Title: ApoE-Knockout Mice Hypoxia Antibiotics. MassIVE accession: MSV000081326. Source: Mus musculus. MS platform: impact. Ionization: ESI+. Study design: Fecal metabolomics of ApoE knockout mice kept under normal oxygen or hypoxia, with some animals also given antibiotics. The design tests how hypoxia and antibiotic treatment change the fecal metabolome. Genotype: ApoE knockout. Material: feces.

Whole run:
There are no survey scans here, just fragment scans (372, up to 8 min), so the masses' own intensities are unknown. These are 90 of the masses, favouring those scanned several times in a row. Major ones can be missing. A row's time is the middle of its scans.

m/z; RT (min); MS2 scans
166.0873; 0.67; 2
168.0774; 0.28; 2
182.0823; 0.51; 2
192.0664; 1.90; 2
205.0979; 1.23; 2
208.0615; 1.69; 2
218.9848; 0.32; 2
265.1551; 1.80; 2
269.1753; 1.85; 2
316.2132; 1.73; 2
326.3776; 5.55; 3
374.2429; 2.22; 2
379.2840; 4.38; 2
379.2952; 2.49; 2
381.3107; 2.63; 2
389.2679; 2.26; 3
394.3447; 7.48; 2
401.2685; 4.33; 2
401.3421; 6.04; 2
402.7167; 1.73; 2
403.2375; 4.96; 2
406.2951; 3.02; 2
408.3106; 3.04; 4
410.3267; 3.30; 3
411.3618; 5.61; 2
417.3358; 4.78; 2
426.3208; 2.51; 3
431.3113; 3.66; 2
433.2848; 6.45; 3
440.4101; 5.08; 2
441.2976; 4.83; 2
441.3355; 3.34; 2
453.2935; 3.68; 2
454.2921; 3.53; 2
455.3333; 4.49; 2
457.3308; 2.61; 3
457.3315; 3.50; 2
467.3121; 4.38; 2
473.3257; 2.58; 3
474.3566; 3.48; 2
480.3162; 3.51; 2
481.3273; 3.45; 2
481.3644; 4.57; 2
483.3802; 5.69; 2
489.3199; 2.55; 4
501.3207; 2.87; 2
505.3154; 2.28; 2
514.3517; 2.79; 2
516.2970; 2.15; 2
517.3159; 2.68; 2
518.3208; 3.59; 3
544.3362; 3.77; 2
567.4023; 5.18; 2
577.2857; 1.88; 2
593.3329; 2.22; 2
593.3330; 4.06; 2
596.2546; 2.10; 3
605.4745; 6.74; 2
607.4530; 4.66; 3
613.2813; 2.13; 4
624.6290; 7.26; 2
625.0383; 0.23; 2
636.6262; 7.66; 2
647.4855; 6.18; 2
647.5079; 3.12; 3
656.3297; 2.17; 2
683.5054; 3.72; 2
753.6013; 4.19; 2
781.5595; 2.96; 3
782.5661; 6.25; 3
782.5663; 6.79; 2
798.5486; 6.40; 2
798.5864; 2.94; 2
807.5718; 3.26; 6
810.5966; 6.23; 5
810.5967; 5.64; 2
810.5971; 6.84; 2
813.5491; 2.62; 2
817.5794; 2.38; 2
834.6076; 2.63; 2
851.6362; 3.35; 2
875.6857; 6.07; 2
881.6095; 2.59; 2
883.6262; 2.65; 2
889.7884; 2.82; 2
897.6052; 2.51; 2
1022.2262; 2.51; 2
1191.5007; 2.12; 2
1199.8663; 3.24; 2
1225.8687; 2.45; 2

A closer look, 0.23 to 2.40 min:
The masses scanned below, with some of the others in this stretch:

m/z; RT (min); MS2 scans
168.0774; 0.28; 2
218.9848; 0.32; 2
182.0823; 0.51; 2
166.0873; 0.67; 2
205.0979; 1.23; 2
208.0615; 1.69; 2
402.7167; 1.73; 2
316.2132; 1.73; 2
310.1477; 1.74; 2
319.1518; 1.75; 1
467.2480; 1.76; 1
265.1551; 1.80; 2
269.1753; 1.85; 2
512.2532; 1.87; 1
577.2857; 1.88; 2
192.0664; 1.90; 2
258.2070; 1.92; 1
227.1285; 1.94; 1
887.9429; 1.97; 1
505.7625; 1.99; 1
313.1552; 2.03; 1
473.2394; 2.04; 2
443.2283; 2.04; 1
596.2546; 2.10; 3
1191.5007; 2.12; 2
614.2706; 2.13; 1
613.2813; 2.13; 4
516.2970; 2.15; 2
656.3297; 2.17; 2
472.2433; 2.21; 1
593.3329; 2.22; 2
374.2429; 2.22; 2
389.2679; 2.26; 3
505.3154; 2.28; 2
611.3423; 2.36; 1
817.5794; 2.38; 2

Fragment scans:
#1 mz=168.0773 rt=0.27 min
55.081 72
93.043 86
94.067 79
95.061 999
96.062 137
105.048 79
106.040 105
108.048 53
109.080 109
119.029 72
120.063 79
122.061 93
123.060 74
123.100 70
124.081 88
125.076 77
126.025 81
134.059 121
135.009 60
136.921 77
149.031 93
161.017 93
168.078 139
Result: [M+H]+ of C7H9N3O2; best candidate, uncertain: Spinacine, O=C(O)C1Cc2[nH]cnc2CN1. This scan alone may not settle the call.
Candidates for C7H9N3O2 [M+H]+, with the chance of each: Spinacine, O=C(O)C1Cc2[nH]cnc2CN1 0.54; other 0.46
Peaks: 168.078 precursor; 106.040 C5H4N3+; 95.061 C5H7N2+; 94.067 C6H8N+

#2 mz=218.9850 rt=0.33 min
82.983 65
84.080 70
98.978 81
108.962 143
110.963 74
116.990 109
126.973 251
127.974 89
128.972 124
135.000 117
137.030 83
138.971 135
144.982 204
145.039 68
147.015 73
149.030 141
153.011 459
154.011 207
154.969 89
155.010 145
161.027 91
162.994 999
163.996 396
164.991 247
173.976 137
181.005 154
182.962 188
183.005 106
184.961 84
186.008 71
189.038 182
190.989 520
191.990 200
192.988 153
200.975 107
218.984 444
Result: Best ion formula, uncertain: C11H4ClO3+. Much of the strong signal is not assigned to this ion.

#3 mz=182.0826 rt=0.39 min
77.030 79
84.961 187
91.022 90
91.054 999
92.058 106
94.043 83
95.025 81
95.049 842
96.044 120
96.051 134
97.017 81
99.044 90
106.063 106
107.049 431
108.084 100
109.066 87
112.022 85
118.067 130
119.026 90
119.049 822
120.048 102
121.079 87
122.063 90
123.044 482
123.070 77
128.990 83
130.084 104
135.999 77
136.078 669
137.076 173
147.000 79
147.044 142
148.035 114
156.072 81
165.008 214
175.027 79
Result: Likely Tyrosine, NC(Cc1ccc(O)cc1)C(=O)O (C9H11NO3, [M+H]+). Class: Carboxylic acids and derivatives.
Candidates for C9H11NO3 [M+H]+, with the chance of each: Tyrosine, NC(Cc1ccc(O)cc1)C(=O)O 0.82; other 0.18
Peaks: 147.044 C9H7O2+; 123.044 C7H7O2+; 119.049 C8H7O+; 118.067 C8H8N+; 109.066 C7H9O+; 107.049 C7H7O+ hydroxybenzyl; 99.044 C5H7O2+; 96.044 C5H6NO+; 95.049 C6H7O+; 91.054 C7H7+ benzyl/tropylium

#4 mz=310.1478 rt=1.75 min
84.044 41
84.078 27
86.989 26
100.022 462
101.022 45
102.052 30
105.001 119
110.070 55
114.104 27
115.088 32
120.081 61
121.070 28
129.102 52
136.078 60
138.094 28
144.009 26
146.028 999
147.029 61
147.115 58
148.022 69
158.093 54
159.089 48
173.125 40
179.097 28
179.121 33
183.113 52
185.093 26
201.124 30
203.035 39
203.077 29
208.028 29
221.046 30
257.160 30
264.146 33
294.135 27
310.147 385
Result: Best ion formula, uncertain: C16H24NO3S+. This scan alone may not settle the call.
Candidates for C16H23NO3S [M+H]+, with the chance of each: CCC(C)(C)c1ccc(OCC2NC(C(=O)O)CS2)cc1 0.11; other 0.89
Peaks: 310.147 precursor; 148.022 C8H6NS+; 146.028 C5H8NO2S+; 136.078 C5H14NOS+; 120.081 C8H10N+; 105.001 C3H5O2S+; 100.022 C4H6NS+; 84.044 C4H6NO+

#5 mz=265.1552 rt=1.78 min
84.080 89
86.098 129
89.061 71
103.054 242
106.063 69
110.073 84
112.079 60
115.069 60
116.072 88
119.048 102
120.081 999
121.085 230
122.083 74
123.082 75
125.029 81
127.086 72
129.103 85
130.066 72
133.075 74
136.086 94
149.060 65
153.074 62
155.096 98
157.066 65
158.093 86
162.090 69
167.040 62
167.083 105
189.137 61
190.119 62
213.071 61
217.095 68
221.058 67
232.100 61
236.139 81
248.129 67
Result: C14H21N2O3+; most likely C14H20N2O3 as [M+H]+. No structure assigned.
Candidates for C14H20N2O3 [M+H]+, with the chance of each: Phenylalanylvaline, CC(C)C(NC(=O)C(N)Cc1ccccc1)C(=O)O 0.15; other 0.85
Peaks: 248.129 C14H18NO3+; 167.083 C8H11N2O2+; 157.066 C11H9O+; 149.060 C9H9O2+; 130.066 C9H8N+; 129.103 C6H13N2O+; 127.086 C6H11N2O+; 123.082 C8H11O+; 122.083 C4H12NO3+; 120.081 C8H10N+; 119.048 C8H7O+; 116.072 C5H10NO2+; 103.054 C8H7+; 86.098 C5H12N+; 84.080 C5H10N+

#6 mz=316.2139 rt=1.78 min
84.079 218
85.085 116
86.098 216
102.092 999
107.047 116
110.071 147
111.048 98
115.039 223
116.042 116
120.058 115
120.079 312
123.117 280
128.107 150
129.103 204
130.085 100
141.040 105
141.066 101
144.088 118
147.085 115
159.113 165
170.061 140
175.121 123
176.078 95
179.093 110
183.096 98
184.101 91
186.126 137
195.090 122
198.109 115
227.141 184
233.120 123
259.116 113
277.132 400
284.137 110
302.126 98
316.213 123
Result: Best ion formula, uncertain: C16H30NO5+. This scan alone may not settle the call.

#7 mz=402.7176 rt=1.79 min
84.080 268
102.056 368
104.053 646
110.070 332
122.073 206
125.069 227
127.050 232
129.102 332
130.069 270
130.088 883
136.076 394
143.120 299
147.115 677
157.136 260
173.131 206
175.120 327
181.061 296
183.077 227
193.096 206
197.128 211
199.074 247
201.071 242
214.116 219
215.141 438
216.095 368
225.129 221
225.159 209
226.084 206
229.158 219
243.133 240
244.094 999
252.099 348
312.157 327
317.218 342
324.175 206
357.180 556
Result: Fragments with one fitting formula: 130.088 C6H12NO2+, 102.056 C4H8NO2+, 84.080 C5H10N+. Possible markers: 84.080 (lysine or pipecolate immonium).

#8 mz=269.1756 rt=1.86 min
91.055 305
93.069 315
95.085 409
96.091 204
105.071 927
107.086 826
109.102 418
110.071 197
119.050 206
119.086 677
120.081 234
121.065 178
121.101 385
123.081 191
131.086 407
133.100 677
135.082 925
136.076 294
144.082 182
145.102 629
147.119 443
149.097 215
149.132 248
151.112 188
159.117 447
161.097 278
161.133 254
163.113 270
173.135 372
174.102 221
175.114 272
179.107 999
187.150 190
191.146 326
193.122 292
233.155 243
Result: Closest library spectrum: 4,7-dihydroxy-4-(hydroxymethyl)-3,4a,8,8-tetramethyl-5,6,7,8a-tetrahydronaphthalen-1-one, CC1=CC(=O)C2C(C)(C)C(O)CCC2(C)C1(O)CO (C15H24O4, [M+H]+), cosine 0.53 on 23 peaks; too weak to name it. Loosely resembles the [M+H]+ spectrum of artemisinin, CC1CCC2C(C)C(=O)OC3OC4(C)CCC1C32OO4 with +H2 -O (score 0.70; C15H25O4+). Tentative formulas, best first: C15H25O4+, score 0.35. Neutral losses: 2 H2O to 233.155. Fragments with one fitting formula: 161.133 C12H17+, 144.082 C10H10N+, 120.081 C8H10N+, 119.086 C9H11+, 109.102 C8H13+, 107.086 C8H11+, 105.071 C8H9+, 91.055 C7H7+. Possible markers: 120.081 (phenylalanine immonium), 91.055 (benzyl or tropylium).

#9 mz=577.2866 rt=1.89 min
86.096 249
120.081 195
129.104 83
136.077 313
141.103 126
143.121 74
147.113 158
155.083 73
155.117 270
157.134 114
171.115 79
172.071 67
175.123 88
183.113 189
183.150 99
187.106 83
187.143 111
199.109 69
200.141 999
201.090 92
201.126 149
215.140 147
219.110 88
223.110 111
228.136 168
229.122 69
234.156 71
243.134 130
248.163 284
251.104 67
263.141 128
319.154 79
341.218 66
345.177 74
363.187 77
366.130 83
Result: Fragments with one fitting formula: 172.071 C6H10N3O3+, 136.077 C8H10NO+, 129.104 C6H13N2O+, 86.096 C5H12N+. Possible markers: 136.077 (tyrosine immonium), 86.096 (leucine or isoleucine immonium).

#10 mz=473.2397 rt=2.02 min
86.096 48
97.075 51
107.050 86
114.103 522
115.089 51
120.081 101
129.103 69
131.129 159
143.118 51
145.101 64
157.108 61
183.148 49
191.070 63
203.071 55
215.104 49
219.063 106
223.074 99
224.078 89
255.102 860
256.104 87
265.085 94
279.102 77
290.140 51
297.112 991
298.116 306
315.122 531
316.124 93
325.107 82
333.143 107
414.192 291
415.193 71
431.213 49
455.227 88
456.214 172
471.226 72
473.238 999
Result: Tentative formulas, best first: C24H33N4O6+, score 0.63. Top candidate: [M+H]+ of C24H32N4O6. Under C24H33N4O6+: fragment formulas: 456.214 C24H30N3O6+, 455.227 C24H31N4O5+, 414.192 C23H28NO6+, 333.143 C17H21N2O5+, 325.107 C19H17O5+, 315.122 C18H19O5+, 297.112 C18H17O4+, 290.140 C16H20NO4+, 279.102 C18H15O3+, 255.102 C16H15O3+, 219.063 C7H11N2O6+, 215.104 C9H15N2O4+, 203.071 C12H11O3+, 191.070 C11H11O3+, 157.108 C6H13N4O+, 145.101 C11H13+, 143.118 C7H15N2O+, 131.129 C5H15N4+, 129.103 C6H13N2O+, 120.081 C8H10N+, 114.103 C5H12N3+, 107.050 C7H7O+, 97.075 C5H9N2+, 86.096 C5H12N+. Neutral losses: NH3 to 456.214.

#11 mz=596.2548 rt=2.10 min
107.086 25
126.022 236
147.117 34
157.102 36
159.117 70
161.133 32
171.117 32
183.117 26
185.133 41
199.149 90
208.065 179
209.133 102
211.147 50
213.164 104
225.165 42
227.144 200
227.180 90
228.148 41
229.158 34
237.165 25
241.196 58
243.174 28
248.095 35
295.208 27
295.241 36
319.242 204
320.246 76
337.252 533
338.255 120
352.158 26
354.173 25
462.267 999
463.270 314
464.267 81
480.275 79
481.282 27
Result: Tentatively 3-Sulfocholyltaurine, CC(CCC(=O)NCCS(=O)(=O)O)C1CCC2C3C(O)CC4CC(OS(=O)(=O)O)CCC4(C)C3CC(O)C12C or a related isomer (C26H45NO10S2, [M+H]+).
Candidates for C26H45NO10S2 [M+H]+, with the chance of each: 3-Sulfocholyltaurine, CC(CCC(=O)NCCS(=O)(=O)O)C1CCC2C3C(O)CC4CC(OS(=O)(=O)O)CCC4(C)C3CC(O)C12C 0.40; CC(CCC(=O)NCCS(=O)(=O)O)C1CCC2C3C(OS(=O)(=O)O)CC4CC(O)CCC4(C)C3CC(O)C12C 0.13; CC(CCC(=O)NCCS(=O)(=O)O)C1CCC2C3C(OS(=O)(=O)O)C(O)C4CC(O)CCC4(C)C3CCC12C 0.06; other 0.41
Peaks: 337.252 C24H33O+; 319.242 C24H31+; 241.196 C18H25+; 227.180 C17H23+; 227.144 C16H19O+; 225.165 C17H21+; 213.164 C16H21+; 211.147 C16H19+; 209.133 C16H17+; 208.065 C7H14NO4S+; 199.149 C15H19+; 185.133 C14H17+; 159.117 C12H15+; 126.022 C2H8NO3S+

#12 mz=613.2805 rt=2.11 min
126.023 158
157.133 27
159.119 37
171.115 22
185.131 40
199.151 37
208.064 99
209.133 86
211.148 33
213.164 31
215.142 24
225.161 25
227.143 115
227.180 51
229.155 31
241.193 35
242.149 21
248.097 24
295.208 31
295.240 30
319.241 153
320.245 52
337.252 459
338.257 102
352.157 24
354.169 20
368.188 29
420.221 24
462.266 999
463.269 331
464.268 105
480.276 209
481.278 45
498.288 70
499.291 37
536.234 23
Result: Appears at about the same time as scan 11, and the two masses fit one molecule, C26H45NO10S2, as [M+H]+ there and [M+NH4]+ here. Tentatively 3-Sulfocholyltaurine, CC(CCC(=O)NCCS(=O)(=O)O)C1CCC2C3C(O)CC4CC(OS(=O)(=O)O)CCC4(C)C3CC(O)C12C or a related isomer (C26H45NO10S2, [M+NH4]+). Class: Steroids and steroid derivatives.
Candidates for C26H45NO10S2 [M+NH4]+, with the chance of each: 3-Sulfocholyltaurine, CC(CCC(=O)NCCS(=O)(=O)O)C1CCC2C3C(O)CC4CC(OS(=O)(=O)O)CCC4(C)C3CC(O)C12C 0.28; CC(CCC(=O)NCCS(=O)(=O)O)C1CCC2C3C(OS(=O)(=O)O)CC4CC(O)CCC4(C)C3CC(O)C12C 0.14; CC(CCC(=O)NCCS(=O)(=O)O)C1CCC2C3C(O)CC4CC(O)CCC4(C)C3CC(OS(=O)(=O)O)C12C (in silico) 0.03; other 0.55
Peaks: 227.180 C17H23+; 227.143 C16H19O+; 208.064 C7H14NO4S+; 126.023 C2H8NO3S+

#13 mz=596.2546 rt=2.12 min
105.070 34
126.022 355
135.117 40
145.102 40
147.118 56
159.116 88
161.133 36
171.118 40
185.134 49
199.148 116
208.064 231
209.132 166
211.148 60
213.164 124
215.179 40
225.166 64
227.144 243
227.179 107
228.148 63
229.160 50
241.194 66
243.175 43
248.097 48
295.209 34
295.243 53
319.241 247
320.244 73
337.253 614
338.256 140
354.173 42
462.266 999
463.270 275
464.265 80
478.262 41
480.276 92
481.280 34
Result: Tentatively 3-Sulfocholyltaurine, CC(CCC(=O)NCCS(=O)(=O)O)C1CCC2C3C(O)CC4CC(OS(=O)(=O)O)CCC4(C)C3CC(O)C12C or a related isomer (C26H45NO10S2, [M+H]+). Class: Steroids and steroid derivatives.
Candidates for C26H45NO10S2 [M+H]+, with the chance of each: 3-Sulfocholyltaurine, CC(CCC(=O)NCCS(=O)(=O)O)C1CCC2C3C(O)CC4CC(OS(=O)(=O)O)CCC4(C)C3CC(O)C12C 0.40; CC(CCC(=O)NCCS(=O)(=O)O)C1CCC2C3C(OS(=O)(=O)O)CC4CC(O)CCC4(C)C3CC(O)C12C 0.13; CC(CCC(=O)NCCS(=O)(=O)O)C1CCC2C3C(OS(=O)(=O)O)C(O)C4CC(O)CCC4(C)C3CCC12C 0.06; other 0.41
Peaks: 464.265 C25H38NO7+; 354.173 C18H28NO4S+; 337.253 C24H33O+; 319.241 C24H31+; 295.243 C22H31+; 248.097 C10H18NO4S+; 243.175 C17H23O+; 241.194 C18H25+; 229.160 C16H21O+; 227.179 C17H23+; 227.144 C16H19O+; 225.166 C17H21+; 215.179 C16H23+; 213.164 C16H21+; 211.148 C16H19+; 209.132 C16H17+; 208.064 C7H14NO4S+; 199.148 C15H19+; 185.134 C14H17+; 171.118 C13H15+; 159.116 C12H15+; 147.118 C11H15+; 126.022 C2H8NO3S+

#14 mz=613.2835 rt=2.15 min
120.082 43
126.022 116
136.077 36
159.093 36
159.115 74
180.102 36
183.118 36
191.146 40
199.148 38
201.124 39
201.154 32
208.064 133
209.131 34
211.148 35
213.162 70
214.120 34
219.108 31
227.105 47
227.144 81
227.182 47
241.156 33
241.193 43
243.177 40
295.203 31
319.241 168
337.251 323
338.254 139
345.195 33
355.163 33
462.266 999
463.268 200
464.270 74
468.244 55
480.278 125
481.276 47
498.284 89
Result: Elutes with scan 11, and the two masses fit one molecule, C26H45NO10S2, as [M+H]+ there and [M+NH4]+ here. Tentatively 3-Sulfocholyltaurine, CC(CCC(=O)NCCS(=O)(=O)O)C1CCC2C3C(O)CC4CC(OS(=O)(=O)O)CCC4(C)C3CC(O)C12C or a related isomer (C26H45NO10S2, [M+NH4]+). Class: Steroids and steroid derivatives.
Candidates for C26H45NO10S2 [M+NH4]+, with the chance of each: 3-Sulfocholyltaurine, CC(CCC(=O)NCCS(=O)(=O)O)C1CCC2C3C(O)CC4CC(OS(=O)(=O)O)CCC4(C)C3CC(O)C12C 0.28; CC(CCC(=O)NCCS(=O)(=O)O)C1CCC2C3C(OS(=O)(=O)O)CC4CC(O)CCC4(C)C3CC(O)C12C 0.14; CC(CCC(=O)NCCS(=O)(=O)O)C1CCC2C3C(O)CC4CC(O)CCC4(C)C3CC(OS(=O)(=O)O)C12C (in silico) 0.03; other 0.55
Peaks: 241.193 C13H25N2O2+; 227.144 C16H19O+; 208.064 C7H14NO4S+; 126.022 C2H8NO3S+; 120.082 C8H10N+

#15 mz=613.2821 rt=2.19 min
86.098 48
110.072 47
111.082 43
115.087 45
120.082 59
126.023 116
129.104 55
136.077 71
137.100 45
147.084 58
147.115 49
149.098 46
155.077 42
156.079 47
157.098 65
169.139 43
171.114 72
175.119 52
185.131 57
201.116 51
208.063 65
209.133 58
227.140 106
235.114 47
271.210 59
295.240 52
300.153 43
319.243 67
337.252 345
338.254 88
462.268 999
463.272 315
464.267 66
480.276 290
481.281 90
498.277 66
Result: Elutes with scan 11, and together they fit one molecule, C26H45NO10S2, as [M+H]+ there and [M+NH4]+ here. Tentatively 3-Sulfocholyltaurine, CC(CCC(=O)NCCS(=O)(=O)O)C1CCC2C3C(O)CC4CC(OS(=O)(=O)O)CCC4(C)C3CC(O)C12C or a related isomer (C26H45NO10S2, [M+NH4]+).
Candidates for C26H45NO10S2 [M+NH4]+, with the chance of each: 3-Sulfocholyltaurine, CC(CCC(=O)NCCS(=O)(=O)O)C1CCC2C3C(O)CC4CC(OS(=O)(=O)O)CCC4(C)C3CC(O)C12C 0.27; CC(CCC(=O)NCCS(=O)(=O)O)C1CCC2C3C(OS(=O)(=O)O)CC4CC(O)CCC4(C)C3CC(O)C12C 0.14; CC(CCC(=O)NCCS(=O)(=O)O)C1CCC2C3C(O)CC4CC(O)CCC4(C)C3CC(OS(=O)(=O)O)C12C (in silico) 0.03; other 0.56
Peaks: 462.268 C22H40NO9+; 295.240 C17H31N2O2+; 271.210 C16H31OS+; 227.140 C11H19N2O3+; 208.063 C7H14NO4S+; 185.131 C9H17N2O2+; 171.114 C8H15N2O2+; 157.098 C7H13N2O2+; 147.084 C7H15OS+; 136.077 C8H10NO+; 129.104 C6H13N2O+; 126.023 C2H8NO3S+; 120.082 C8H10N+; 115.087 C5H11N2O+; 111.082 C7H11O+

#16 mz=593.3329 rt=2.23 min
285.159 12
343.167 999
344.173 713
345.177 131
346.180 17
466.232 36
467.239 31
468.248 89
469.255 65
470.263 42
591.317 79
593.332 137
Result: C33H45N4O6+; most likely C33H44N4O6 as [M+H]+. No structure assigned.
Candidates for C33H44N4O6 [M+H]+, with the chance of each: CCC1=C(C)C(=O)NC1CC1=NC(=Cc2[nH]c(CC3NC(=O)C(CC)C3C)c(C)c2CCC(=O)O)C(CCC(=O)O)=C1C (in silico) 0.12; CCC=C(C)C(Cc1[nH]c(C=C2N=C(CC3NC(=O)C(C)=C3CC)C(C)=C2CCC(=O)O)c(CCC(=O)O)c1C)NC=O 0.04; other 0.84
Peaks: 593.332 precursor; 470.263 C26H36N3O5+; 468.248 C26H34N3O5+; 343.167 C19H23N2O4+

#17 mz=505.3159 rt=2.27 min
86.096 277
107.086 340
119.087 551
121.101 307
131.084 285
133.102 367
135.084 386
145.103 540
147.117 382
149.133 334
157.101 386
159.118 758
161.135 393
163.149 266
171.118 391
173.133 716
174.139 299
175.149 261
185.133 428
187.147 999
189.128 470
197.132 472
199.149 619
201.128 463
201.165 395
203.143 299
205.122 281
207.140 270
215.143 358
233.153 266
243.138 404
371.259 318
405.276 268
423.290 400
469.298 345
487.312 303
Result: Neutral losses: 2 H2O to 469.298. Fragments with one fitting formula: 171.118 C13H15+, 163.149 C12H19+, 159.118 C12H15+, 149.133 C11H17+, 147.117 C11H15+, 145.103 C11H13+, 133.102 C10H13+, 119.087 C9H11+, 107.086 C8H11+, 86.096 C5H12N+. Possible markers: 86.096 (leucine or isoleucine immonium).

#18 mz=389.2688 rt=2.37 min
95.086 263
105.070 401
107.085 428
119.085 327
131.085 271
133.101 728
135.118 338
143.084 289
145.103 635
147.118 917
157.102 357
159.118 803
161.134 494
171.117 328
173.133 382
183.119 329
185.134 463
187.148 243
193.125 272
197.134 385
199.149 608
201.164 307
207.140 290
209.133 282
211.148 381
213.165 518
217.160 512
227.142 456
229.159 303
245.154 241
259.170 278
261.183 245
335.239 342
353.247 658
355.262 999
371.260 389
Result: Composition C24H37O4+; not identified further. Class: Steroids and steroid derivatives.
Peaks: 371.260 C24H35O3+; 353.247 C24H33O2+; 335.239 C24H31O+; 259.170 C17H23O2+; 245.154 C16H21O2+; 229.159 C16H21O+; 227.142 C16H19O+; 217.160 C15H21O+; 213.165 C16H21+; 211.148 C16H19+; 209.133 C16H17+; 207.140 C13H19O2+; 201.164 C15H21+; 199.149 C15H19+; 197.134 C15H17+; 193.125 C12H17O2+; 187.148 C14H19+; 185.134 C14H17+; 173.133 C13H17+; 171.117 C13H15+; 161.134 C12H17+; 159.118 C12H15+; 157.102 C12H13+; 147.118 C11H15+; 145.103 C11H13+; 135.118 C10H15+; 133.101 C10H13+; 131.085 C10H11+; 119.085 C9H11+; 107.085 C8H11+; 105.070 C8H9+; 95.086 C7H11+

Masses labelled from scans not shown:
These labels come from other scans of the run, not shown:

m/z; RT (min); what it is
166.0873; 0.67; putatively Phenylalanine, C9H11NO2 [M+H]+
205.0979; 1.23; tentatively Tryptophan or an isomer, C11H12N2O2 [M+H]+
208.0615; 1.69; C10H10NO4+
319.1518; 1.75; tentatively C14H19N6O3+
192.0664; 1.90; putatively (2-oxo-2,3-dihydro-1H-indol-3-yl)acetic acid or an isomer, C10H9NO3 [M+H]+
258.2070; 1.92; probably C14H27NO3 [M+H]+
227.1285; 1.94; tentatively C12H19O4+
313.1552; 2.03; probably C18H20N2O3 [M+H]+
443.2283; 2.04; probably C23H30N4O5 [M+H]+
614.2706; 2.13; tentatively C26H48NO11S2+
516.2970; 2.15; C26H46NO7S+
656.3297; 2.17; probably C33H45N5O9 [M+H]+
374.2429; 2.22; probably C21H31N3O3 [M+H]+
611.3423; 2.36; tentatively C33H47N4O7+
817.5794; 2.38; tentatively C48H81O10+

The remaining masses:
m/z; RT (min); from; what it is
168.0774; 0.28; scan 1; tentatively Spinacine, C7H9N3O2 [M+H]+
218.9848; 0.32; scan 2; tentatively C11H4ClO3+ (the spectrum may be mixed)
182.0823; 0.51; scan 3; likely Tyrosine, C9H11NO3 [M+H]+
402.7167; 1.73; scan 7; unassigned
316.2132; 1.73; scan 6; tentatively C16H30NO5+
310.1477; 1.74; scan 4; tentatively C16H24NO3S+
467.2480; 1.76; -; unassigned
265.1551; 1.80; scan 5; probably C14H20N2O3 [M+H]+
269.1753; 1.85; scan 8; unassigned
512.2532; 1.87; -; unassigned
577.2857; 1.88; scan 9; unassigned
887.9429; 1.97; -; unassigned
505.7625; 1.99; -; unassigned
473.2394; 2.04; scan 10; unassigned
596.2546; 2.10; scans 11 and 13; tentatively 3-Sulfocholyltaurine or an isomer, C26H45NO10S2 [M+H]+
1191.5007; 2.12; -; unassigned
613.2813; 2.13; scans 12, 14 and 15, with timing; probably [M+NH4]+ of the molecule that gives 596.2546 (tentatively 3-Sulfocholyltaurine or an isomer)
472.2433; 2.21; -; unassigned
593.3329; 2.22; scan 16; probably C33H44N4O6 [M+H]+
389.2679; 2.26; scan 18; C24H37O4+
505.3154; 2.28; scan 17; unassigned

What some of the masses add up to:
- At 2.10 min, 2 masses probably come from one molecule, tentatively 3-Sulfocholyltaurine or an isomer (C26H45NO10S2): 596.2546 [M+H]+ and 613.2813 [M+NH4]+.